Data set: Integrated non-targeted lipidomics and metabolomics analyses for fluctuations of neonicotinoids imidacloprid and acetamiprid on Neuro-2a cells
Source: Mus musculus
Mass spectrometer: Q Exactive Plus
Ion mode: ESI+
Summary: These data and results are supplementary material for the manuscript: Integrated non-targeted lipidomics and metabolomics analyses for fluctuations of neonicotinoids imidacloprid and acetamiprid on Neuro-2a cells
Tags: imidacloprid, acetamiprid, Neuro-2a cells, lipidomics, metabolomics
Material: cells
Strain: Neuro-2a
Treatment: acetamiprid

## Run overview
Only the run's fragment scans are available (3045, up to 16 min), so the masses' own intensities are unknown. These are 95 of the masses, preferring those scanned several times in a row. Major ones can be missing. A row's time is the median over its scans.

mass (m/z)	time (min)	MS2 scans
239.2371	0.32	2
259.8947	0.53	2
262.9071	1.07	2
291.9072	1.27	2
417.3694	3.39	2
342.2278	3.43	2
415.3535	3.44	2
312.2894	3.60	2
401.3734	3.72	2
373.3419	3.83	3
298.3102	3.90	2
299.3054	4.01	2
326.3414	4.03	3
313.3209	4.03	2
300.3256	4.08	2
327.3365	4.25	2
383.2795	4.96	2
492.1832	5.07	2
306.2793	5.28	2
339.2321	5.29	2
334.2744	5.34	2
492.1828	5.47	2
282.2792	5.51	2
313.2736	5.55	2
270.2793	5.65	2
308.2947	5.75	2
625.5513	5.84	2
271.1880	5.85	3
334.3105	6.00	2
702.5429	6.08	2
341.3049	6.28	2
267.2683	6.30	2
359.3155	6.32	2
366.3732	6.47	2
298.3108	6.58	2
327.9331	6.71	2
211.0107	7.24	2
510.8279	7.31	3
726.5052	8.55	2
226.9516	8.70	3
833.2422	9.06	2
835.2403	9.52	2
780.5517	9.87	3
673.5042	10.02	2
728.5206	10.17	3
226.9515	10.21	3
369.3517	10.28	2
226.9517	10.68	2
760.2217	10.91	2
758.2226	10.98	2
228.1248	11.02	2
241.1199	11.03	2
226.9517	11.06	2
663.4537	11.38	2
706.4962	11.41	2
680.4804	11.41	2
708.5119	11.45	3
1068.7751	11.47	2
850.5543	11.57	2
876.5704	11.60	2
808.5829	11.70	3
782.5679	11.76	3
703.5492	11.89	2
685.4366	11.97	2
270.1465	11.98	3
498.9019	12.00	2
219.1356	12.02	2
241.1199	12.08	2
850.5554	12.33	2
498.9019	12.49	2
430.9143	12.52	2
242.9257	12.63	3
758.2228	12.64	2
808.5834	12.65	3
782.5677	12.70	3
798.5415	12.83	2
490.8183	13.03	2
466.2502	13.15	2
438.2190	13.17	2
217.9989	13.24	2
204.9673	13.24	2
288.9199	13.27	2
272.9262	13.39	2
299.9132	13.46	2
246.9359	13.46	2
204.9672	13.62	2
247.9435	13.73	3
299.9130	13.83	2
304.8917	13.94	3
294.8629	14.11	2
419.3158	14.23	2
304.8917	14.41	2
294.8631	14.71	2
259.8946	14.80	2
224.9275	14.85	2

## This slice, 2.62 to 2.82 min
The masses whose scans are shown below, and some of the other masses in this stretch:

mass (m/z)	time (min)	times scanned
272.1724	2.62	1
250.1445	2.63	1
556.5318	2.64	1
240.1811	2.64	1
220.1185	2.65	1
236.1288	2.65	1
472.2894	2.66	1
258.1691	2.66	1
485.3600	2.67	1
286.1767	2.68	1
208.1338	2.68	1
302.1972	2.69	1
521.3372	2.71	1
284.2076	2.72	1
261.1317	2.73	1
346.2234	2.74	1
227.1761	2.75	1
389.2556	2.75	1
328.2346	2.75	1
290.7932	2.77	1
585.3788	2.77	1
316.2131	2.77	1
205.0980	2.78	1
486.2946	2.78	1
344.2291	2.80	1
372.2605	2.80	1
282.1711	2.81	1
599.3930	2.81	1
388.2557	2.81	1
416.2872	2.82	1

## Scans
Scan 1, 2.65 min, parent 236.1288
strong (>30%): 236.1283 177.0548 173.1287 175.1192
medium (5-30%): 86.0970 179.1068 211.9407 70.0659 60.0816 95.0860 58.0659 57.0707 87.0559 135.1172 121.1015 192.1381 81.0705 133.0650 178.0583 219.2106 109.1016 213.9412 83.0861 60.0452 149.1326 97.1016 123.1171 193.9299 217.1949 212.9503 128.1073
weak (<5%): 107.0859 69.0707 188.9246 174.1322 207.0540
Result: Neutral losses: C3H9N to 177.0548. Fragments with one fitting formula: 149.1326 C11H17+, 135.1172 C10H15+, 128.1073 C7H14NO+, 123.1171 C9H15+, 121.1015 C9H13+, 109.1016 C8H13+, 107.0859 C8H11+, 97.1016 C7H13+, 95.0860 C7H11+, 87.0559 C3H7N2O+, 86.0970 C5H12N+, 83.0861 C6H11+, 81.0705 C6H9+, 70.0659 C4H8N+, 69.0707 C5H9+, 60.0816 C3H10N+, 60.0452 C2H6NO+, 58.0659 C3H8N+, 57.0707 C4H9+.

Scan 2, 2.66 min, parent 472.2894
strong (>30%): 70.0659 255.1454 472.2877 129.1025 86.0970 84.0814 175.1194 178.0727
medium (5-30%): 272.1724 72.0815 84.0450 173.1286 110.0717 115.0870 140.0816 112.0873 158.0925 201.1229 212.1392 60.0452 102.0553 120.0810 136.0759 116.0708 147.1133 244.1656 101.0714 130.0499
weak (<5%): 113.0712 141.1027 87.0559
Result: Fragments with one fitting formula: 158.0925 C6H12N3O2+, 147.1133 C6H15N2O2+, 140.0816 C6H10N3O+, 136.0759 C8H10NO+, 130.0499 C5H8NO3+, 129.1025 C6H13N2O+, 120.0810 C8H10N+, 116.0708 C5H10NO2+, 115.0870 C5H11N2O+, 112.0873 C5H10N3+, 110.0717 C5H8N3+, 102.0553 C4H8NO2+, 101.0714 C4H9N2O+, 86.0970 C5H12N+, 84.0814 C5H10N+, 84.0450 C4H6NO+, 72.0815 C4H10N+, 70.0659 C4H8N+, 60.0452 C2H6NO+.

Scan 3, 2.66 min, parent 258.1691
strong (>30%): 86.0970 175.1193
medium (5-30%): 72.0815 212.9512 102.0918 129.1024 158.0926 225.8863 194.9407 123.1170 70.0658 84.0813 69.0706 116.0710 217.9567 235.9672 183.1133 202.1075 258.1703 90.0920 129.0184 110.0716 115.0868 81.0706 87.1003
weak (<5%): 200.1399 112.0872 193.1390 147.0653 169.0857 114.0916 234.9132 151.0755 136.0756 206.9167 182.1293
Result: Best ion formula, uncertain: C13H24NO4+. A better scan would help confirm this. Estimated probability 0.68.
Assigned peaks: 69.0706 C5H9+ (loss of C8H15NO4); 70.0658 C4H8N+ (loss of C9H16O4); 72.0815 C4H10N+ (loss of C9H14O4); 81.0706 C6H9+ (loss of C7H15NO4); 84.0813 C5H10N+ (loss of C8H14O4); 86.0970 C5H12N+ (loss of C8H12O4); 90.0920 C4H12NO+ (loss of C9H12O3); 102.0918 C5H12NO+ (loss of C8H12O3); 114.0916 C6H12NO+ (loss of C7H12O3); 116.0710 C5H10NO2+ (loss of C8H14O2); 123.1170 C9H15+ (loss of C4H9NO4); 129.0184 C5H5O4+ (loss of C8H19N); 136.0756 C8H10NO+; 147.0653 C6H11O4+ (loss of C7H13N); 169.0857 C9H13O3+ (loss of C4H11NO); 202.1075 C9H16NO4+ (loss of C4H8); 258.1703 precursor

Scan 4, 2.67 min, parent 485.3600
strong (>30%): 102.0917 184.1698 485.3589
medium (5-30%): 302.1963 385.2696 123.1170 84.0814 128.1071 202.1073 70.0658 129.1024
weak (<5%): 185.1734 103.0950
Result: C26H49N2O6+; most likely C26H48N2O6 as [M+H]+. No structure assigned. Estimated probability 0.97. Class: Piperidines.
Assigned peaks: 70.0658 C4H8N+; 84.0814 C5H10N+; 102.0917 C5H12NO+; 123.1170 C9H15+; 128.1071 C7H14NO+; 129.1024 C6H13N2O+; 184.1698 C11H22NO+; 202.1073 C9H16NO4+; 302.1963 C15H28NO5+ (loss of C11H21NO); 385.2696 C20H37N2O5+ (loss of C6H12O); 485.3589 precursor
Ranked candidates for C26H48N2O6 [M+H]+: CC1(C)CC(OC(=O)CCC(=O)OC2CC(C)(C)N(CCO)C(C)(C)C2)CC(C)(C)N1CCO: 0.49; CCON1C(C)(C)CC(OC(=O)CCC(=O)OC2CC(C)(C)N(OCC)C(C)(C)C2)CC1(C)C: 0.05; something else: 0.46

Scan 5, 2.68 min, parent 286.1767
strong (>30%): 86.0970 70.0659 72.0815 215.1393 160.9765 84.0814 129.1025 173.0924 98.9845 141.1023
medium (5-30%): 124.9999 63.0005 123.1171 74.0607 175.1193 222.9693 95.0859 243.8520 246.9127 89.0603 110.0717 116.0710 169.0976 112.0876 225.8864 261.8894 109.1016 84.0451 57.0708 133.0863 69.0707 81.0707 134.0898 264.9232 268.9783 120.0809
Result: Formula candidates: C13H24N3O4+ 0.15. Fragments with one fitting formula: 173.0924 C7H13N2O3+, 169.0976 C8H13N2O2+, 133.0863 C6H13O3+, 129.1025 C6H13N2O+, 123.1171 C9H15+, 120.0809 C8H10N+, 116.0710 C5H10NO2+, 112.0876 C5H10N3+, 110.0717 C5H8N3+, 109.1016 C8H13+, 95.0859 C7H11+, 89.0603 C4H9O2+, 86.0970 C5H12N+, 84.0814 C5H10N+, 84.0451 C4H6NO+, 81.0707 C6H9+, 74.0607 C3H8NO+, 72.0815 C4H10N+, 70.0659 C4H8N+, 69.0707 C5H9+.

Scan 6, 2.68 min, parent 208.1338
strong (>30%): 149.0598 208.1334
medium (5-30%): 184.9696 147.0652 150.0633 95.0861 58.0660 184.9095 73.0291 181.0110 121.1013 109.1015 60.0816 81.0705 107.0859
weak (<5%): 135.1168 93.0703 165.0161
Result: Best ion formula, uncertain: C12H18NO2+. Estimated probability 0.50.
Assigned peaks: 58.0660 C3H8N+ (loss of C9H10O2); 60.0816 C3H10N+ (loss of C9H8O2); 73.0291 C3H5O2+ (loss of C9H13N); 81.0705 C6H9+ (loss of C6H9NO2); 93.0703 C7H9+ (loss of C5H9NO2); 95.0861 C7H11+ (loss of C5H7NO2); 107.0859 C8H11+ (loss of C4H7NO2); 109.1015 C8H13+ (loss of C4H5NO2); 121.1013 C9H13+ (loss of C3H5NO2); 135.1168 C10H15+ (loss of C2H3NO2); 149.0598 C9H9O2+ (loss of C3H9N); 208.1334 precursor

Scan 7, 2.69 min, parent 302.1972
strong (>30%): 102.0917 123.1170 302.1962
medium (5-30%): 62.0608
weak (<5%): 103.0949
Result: Tentatively CC1(C)CC(OC(=O)CCC(=O)O)CC(C)(C)N1CCO (C15H27NO5, [M+H]+). Estimated probability 0.66.
Assigned peaks: 62.0608 C2H8NO+; 102.0917 C5H12NO+; 123.1170 C9H15+ (loss of C6H13NO5); 302.1962 precursor
Ranked candidates for C15H27NO5 [M+H]+: CC1(C)CC(OC(=O)CCC(=O)O)CC(C)(C)N1CCO: 0.66; CC1(C)CC(O)CC(C)(C)N1CCOC(=O)CCC(=O)O: 0.05; CCON1C(C)(C)CC(OC(=O)CCC(=O)O)CC1(C)C: 0.04; CC(O)N1C(C)(C)CC(OC(=O)CCC(=O)O)CC1(C)C: 0.03; something else: 0.22

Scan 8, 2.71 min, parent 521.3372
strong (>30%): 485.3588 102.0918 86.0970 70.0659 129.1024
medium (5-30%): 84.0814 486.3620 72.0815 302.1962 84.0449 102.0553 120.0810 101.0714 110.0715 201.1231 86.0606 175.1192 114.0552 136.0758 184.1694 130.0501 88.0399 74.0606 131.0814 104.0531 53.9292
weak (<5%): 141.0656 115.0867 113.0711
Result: Fragments with one fitting formula: 131.0814 C5H11N2O2+, 130.0501 C5H8NO3+, 129.1024 C6H13N2O+, 120.0810 C8H10N+, 114.0552 C5H8NO2+, 110.0715 C5H8N3+, 102.0918 C5H12NO+, 102.0553 C4H8NO2+, 101.0714 C4H9N2O+, 88.0399 C3H6NO2+, 86.0970 C5H12N+, 86.0606 C4H8NO+, 84.0814 C5H10N+, 84.0449 C4H6NO+, 74.0606 C3H8NO+, 72.0815 C4H10N+, 70.0659 C4H8N+.

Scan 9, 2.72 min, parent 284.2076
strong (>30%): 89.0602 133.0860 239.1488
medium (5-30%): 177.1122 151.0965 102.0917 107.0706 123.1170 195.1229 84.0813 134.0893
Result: Tentatively 3,6,9,12,15-Pentaoxaheptadecan-1-ol, CCOCCOCCOCCOCCOCCO (C12H26O6, [M+NH4]+). Estimated probability 0.53. Class: Organooxygen compounds.
Assigned peaks: 89.0602 C4H9O2+; 107.0706 C4H11O3+ (loss of C8H19NO3); 123.1170 C9H15+; 133.0860 C6H13O3+; 151.0965 C6H15O4+ (loss of C6H15NO2); 195.1229 C8H19O5+ (loss of C4H11NO); 239.1488 C10H23O6+ (loss of C2H7N)
Ranked candidates for C12H26O6 [M+NH4]+: 3,6,9,12,15-Pentaoxaheptadecan-1-ol, CCOCCOCCOCCOCCOCCO: 0.53; something else: 0.47

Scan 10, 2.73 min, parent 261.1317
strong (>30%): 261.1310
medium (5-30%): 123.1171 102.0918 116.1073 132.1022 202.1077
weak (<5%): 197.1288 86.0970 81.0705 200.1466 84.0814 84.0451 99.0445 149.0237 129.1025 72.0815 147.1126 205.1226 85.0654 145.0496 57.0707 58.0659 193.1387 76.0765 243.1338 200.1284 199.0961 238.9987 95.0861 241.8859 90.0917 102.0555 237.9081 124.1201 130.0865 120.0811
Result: Fragments with one fitting formula: 132.1022 C6H14NO2+, 130.0865 C6H12NO2+, 129.1025 C6H13N2O+, 123.1171 C9H15+, 120.0811 C8H10N+, 116.1073 C6H14NO+, 102.0918 C5H12NO+, 102.0555 C4H8NO2+, 99.0445 C5H7O2+, 95.0861 C7H11+, 90.0917 C4H12NO+, 86.0970 C5H12N+, 85.0654 C5H9O+, 84.0814 C5H10N+, 84.0451 C4H6NO+, 81.0705 C6H9+, 76.0765 C3H10NO+, 72.0815 C4H10N+, 58.0659 C3H8N+, 57.0707 C4H9+.

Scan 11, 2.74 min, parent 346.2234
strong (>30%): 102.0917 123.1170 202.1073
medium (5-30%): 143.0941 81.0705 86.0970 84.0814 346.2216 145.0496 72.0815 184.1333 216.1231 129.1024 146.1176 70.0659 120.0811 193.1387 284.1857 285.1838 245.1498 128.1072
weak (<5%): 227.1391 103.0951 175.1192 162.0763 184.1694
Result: Best ion formula, uncertain: C17H32NO6+. A better scan would help confirm this. Estimated probability 0.53.
Assigned peaks: 70.0659 C4H8N+; 72.0815 C4H10N+; 81.0705 C6H9+; 84.0814 C5H10N+; 86.0970 C5H12N+; 102.0917 C5H12NO+; 120.0811 C8H10N+; 123.1170 C9H15+; 128.1072 C7H14NO+; 145.0496 C6H9O4+; 146.1176 C7H16NO2+; 162.0763 C6H12NO4+ (loss of C11H20O2); 184.1333 C10H18NO2+ (loss of C7H14O4); 184.1694 C11H22NO+ (loss of C6H10O5); 202.1073 C9H16NO4+ (loss of C8H16O2); 216.1231 C10H18NO4+ (loss of C7H14O2); 284.1857 C15H26NO4+ (loss of C2H6O2); 346.2216 precursor

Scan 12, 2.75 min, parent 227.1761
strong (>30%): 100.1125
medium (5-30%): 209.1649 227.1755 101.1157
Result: Tentatively 1,8-diazacyclotetradecane-2,7-dione, O=C1CCCCC(=O)NCCCCCCN1 (C12H22N2O2, [M+H]+). Estimated probability 0.64.
Assigned peaks: 100.1125 C6H14N+ (loss of C6H9NO2); 209.1649 C12H21N2O+ (loss of H2O); 227.1755 precursor
Ranked candidates for C12H22N2O2 [M+H]+: 1,8-diazacyclotetradecane-2,7-dione, O=C1CCCCC(=O)NCCCCCCN1: 0.64; something else: 0.36

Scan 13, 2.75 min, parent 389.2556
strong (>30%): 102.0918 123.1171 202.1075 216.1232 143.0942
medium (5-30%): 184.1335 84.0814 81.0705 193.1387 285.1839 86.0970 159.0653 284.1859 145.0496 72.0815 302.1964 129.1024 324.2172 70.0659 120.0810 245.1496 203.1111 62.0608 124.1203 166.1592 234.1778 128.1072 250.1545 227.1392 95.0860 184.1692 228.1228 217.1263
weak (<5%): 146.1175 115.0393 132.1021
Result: Fragments with one fitting formula: 166.1592 C11H20N+, 129.1024 C6H13N2O+, 128.1072 C7H14NO+, 123.1171 C9H15+, 120.0810 C8H10N+, 102.0918 C5H12NO+, 95.0860 C7H11+, 86.0970 C5H12N+, 84.0814 C5H10N+, 81.0705 C6H9+, 72.0815 C4H10N+, 70.0659 C4H8N+, 62.0608 C2H8NO+.

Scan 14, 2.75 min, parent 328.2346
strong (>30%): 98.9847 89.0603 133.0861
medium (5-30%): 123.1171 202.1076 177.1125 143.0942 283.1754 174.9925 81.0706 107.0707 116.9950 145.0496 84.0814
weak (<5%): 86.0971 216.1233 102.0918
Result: Best ion formula, uncertain: C14H34NO7+. Estimated probability 0.67.
Assigned peaks: 81.0706 C6H9+; 89.0603 C4H9O2+; 107.0707 C4H11O3+; 123.1171 C9H15+; 133.0861 C6H13O3+; 145.0496 C6H9O4+; 177.1125 C8H17O4+; 283.1754 C12H27O7+ (loss of C2H7N)
Ranked candidates for C14H30O7 [M+NH4]+: CCOCCOCCOCCOCCOCCOCCO: 0.51; something else: 0.49

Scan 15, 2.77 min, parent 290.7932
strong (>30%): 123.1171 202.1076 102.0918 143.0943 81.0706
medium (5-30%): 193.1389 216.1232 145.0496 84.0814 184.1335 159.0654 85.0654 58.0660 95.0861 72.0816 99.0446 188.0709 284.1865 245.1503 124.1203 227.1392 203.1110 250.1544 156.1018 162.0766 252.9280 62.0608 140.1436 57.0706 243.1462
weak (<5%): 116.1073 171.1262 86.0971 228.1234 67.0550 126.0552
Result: Fragments with one fitting formula: 85.0654 C5H9O+, 84.0814 C5H10N+, 81.0706 C6H9+, 72.0816 C4H10N+, 62.0608 C2H8NO+, 58.0660 C3H8N+, 57.0706 C4H9+.

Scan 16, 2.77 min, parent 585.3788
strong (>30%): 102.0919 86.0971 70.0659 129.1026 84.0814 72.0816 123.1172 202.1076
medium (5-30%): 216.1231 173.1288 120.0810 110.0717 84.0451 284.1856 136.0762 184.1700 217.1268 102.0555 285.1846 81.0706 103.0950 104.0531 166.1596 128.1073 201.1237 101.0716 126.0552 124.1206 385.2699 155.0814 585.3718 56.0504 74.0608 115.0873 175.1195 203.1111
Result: Fragments with one fitting formula: 173.1288 C8H17N2O2+, 166.1596 C11H20N+, 136.0762 C8H10NO+, 129.1026 C6H13N2O+, 128.1073 C7H14NO+, 126.0552 C6H8NO2+, 123.1172 C9H15+, 120.0810 C8H10N+, 115.0873 C5H11N2O+, 110.0717 C5H8N3+, 102.0919 C5H12NO+, 102.0555 C4H8NO2+, 101.0716 C4H9N2O+, 86.0971 C5H12N+, 84.0814 C5H10N+, 84.0451 C4H6NO+, 81.0706 C6H9+, 74.0608 C3H8NO+, 72.0816 C4H10N+, 70.0659 C4H8N+.

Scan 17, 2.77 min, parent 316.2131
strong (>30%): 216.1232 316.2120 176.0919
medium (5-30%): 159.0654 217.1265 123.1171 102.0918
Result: Tentatively COC(=O)CCC(=O)OCCN1C(C)(C)CC(O)CC1(C)C (C16H29NO5, [M+H]+). Estimated probability 0.65.
Assigned peaks: 102.0918 C5H12NO+; 123.1171 C9H15+ (loss of C7H15NO5); 159.0654 C7H11O4+ (loss of C9H19NO); 176.0919 C7H14NO4+ (loss of C9H16O); 216.1232 C10H18NO4+ (loss of C6H12O); 316.2120 precursor
Ranked candidates for C16H29NO5 [M+H]+: COC(=O)CCC(=O)OCCN1C(C)(C)CC(O)CC1(C)C: 0.65; C=C(CC(=O)OC)OOCCN1C(C)(C)CC(O)CC1(C)C: 0.06; COC(=O)CCC(=O)OCCN1C(C)(C)CCC(O)C1(C)C: 0.03; something else: 0.26

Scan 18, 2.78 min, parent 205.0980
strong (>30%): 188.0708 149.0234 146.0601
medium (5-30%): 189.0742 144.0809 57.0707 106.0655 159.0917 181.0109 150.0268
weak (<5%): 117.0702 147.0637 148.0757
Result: [M+H]+ of C11H12N2O2, probably Tryptophan, NC(Cc1c[nH]c2ccccc12)C(=O)O. Estimated probability 0.80. Class: Indoles and derivatives.
Assigned peaks: 57.0707 C4H9+ (loss of C7H4N2O2); 106.0655 C7H8N+ (loss of C4H5NO2); 117.0702 C9H9+ (loss of C2H4N2O2); 144.0809 C10H10N+ (loss of CH3NO2); 146.0601 C9H8NO+ (loss of C2H5NO); 148.0757 C9H10NO+ (loss of C2H3NO); 159.0917 C10H11N2+ tryptophan immonium; 188.0708 C11H10NO2+ (loss of NH3)
Ranked candidates for C11H12N2O2 [M+H]+: Tryptophan, NC(Cc1c[nH]c2ccccc12)C(=O)O: 0.80; something else: 0.20

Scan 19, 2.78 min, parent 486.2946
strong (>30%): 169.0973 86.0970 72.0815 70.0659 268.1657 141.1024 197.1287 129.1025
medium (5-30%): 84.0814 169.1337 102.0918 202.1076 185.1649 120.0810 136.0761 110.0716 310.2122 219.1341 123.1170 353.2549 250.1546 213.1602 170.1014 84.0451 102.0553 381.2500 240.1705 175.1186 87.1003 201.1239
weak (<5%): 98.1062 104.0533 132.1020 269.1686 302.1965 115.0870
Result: Best ion formula, uncertain: C22H40N5O7+. Estimated probability 0.69.
Assigned peaks: 70.0659 C4H8N+; 72.0815 C4H10N+; 84.0451 C4H6NO+; 84.0814 C5H10N+; 86.0970 C5H12N+; 102.0553 C4H8NO2+; 102.0918 C5H12NO+; 110.0716 C5H8N3+; 115.0870 C5H11N2O+; 120.0810 C8H10N+; 123.1170 C9H15+; 129.1025 C6H13N2O+; 132.1020 C6H14NO2+; 136.0761 C8H10NO+; 141.1024 C7H13N2O+; 169.0973 C8H13N2O2+; 169.1337 C9H17N2O+; 175.1186 C6H15N4O2+; 185.1649 C10H21N2O+; 197.1287 C10H17N2O2+; 201.1239 C9H17N2O3+; 202.1076 C9H16NO4+; 213.1602 C11H21N2O2+; 219.1341 C9H19N2O4+; 240.1705 C12H22N3O2+; 268.1657 C13H22N3O3+; 302.1965 C15H28NO5+ (loss of C7H12N4O2); 310.2122 C16H28N3O3+ (loss of C6H12N2O4); 381.2500 C19H33N4O4+ (loss of C3H7NO3)

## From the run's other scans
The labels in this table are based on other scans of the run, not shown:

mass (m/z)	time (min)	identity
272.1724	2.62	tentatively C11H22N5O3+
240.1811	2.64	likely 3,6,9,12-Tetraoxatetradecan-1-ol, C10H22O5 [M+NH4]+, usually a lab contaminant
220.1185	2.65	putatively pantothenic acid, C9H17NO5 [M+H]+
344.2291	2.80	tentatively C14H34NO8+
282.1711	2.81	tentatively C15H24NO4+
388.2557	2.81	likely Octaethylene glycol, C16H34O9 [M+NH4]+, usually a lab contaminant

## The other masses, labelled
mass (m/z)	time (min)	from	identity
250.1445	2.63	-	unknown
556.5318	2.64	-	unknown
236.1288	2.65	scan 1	unknown
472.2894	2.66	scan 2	unknown
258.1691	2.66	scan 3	tentatively C13H24NO4+
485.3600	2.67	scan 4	probably C26H48N2O6 [M+H]+
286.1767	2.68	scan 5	unknown
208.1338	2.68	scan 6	tentatively C12H18NO2+
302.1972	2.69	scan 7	tentatively CC1(C)CC(OC(=O)CCC(=O)O)CC(C)(C)N1CCO, C15H27NO5 [M+H]+, usually a lab contaminant
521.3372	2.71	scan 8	unknown
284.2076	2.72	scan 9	tentatively 3,6,9,12,15-Pentaoxaheptadecan-1-ol, C12H26O6 [M+NH4]+, usually a lab contaminant
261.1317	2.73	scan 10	unknown
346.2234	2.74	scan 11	tentatively C17H32NO6+
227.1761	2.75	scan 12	tentatively 1,8-diazacyclotetradecane-2,7-dione, C12H22N2O2 [M+H]+, usually a lab contaminant
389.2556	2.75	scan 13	unknown
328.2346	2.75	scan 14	tentatively C14H34NO7+, in a PEG-type series, so probably a contaminant
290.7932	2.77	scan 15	unknown
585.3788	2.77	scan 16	unknown
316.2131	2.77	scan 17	tentatively COC(=O)CCC(=O)OCCN1C(C)(C)CC(O)CC1(C)C, C16H29NO5 [M+H]+, usually a lab contaminant
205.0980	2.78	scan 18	likely Tryptophan, C11H12N2O2 [M+H]+
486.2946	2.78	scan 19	tentatively C22H40N5O7+
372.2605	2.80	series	probably a PEG-type polymer or detergent, in a series with steps of C2H4O
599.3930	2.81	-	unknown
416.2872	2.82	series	probably a PEG-type polymer or detergent, in a series with steps of C2H4O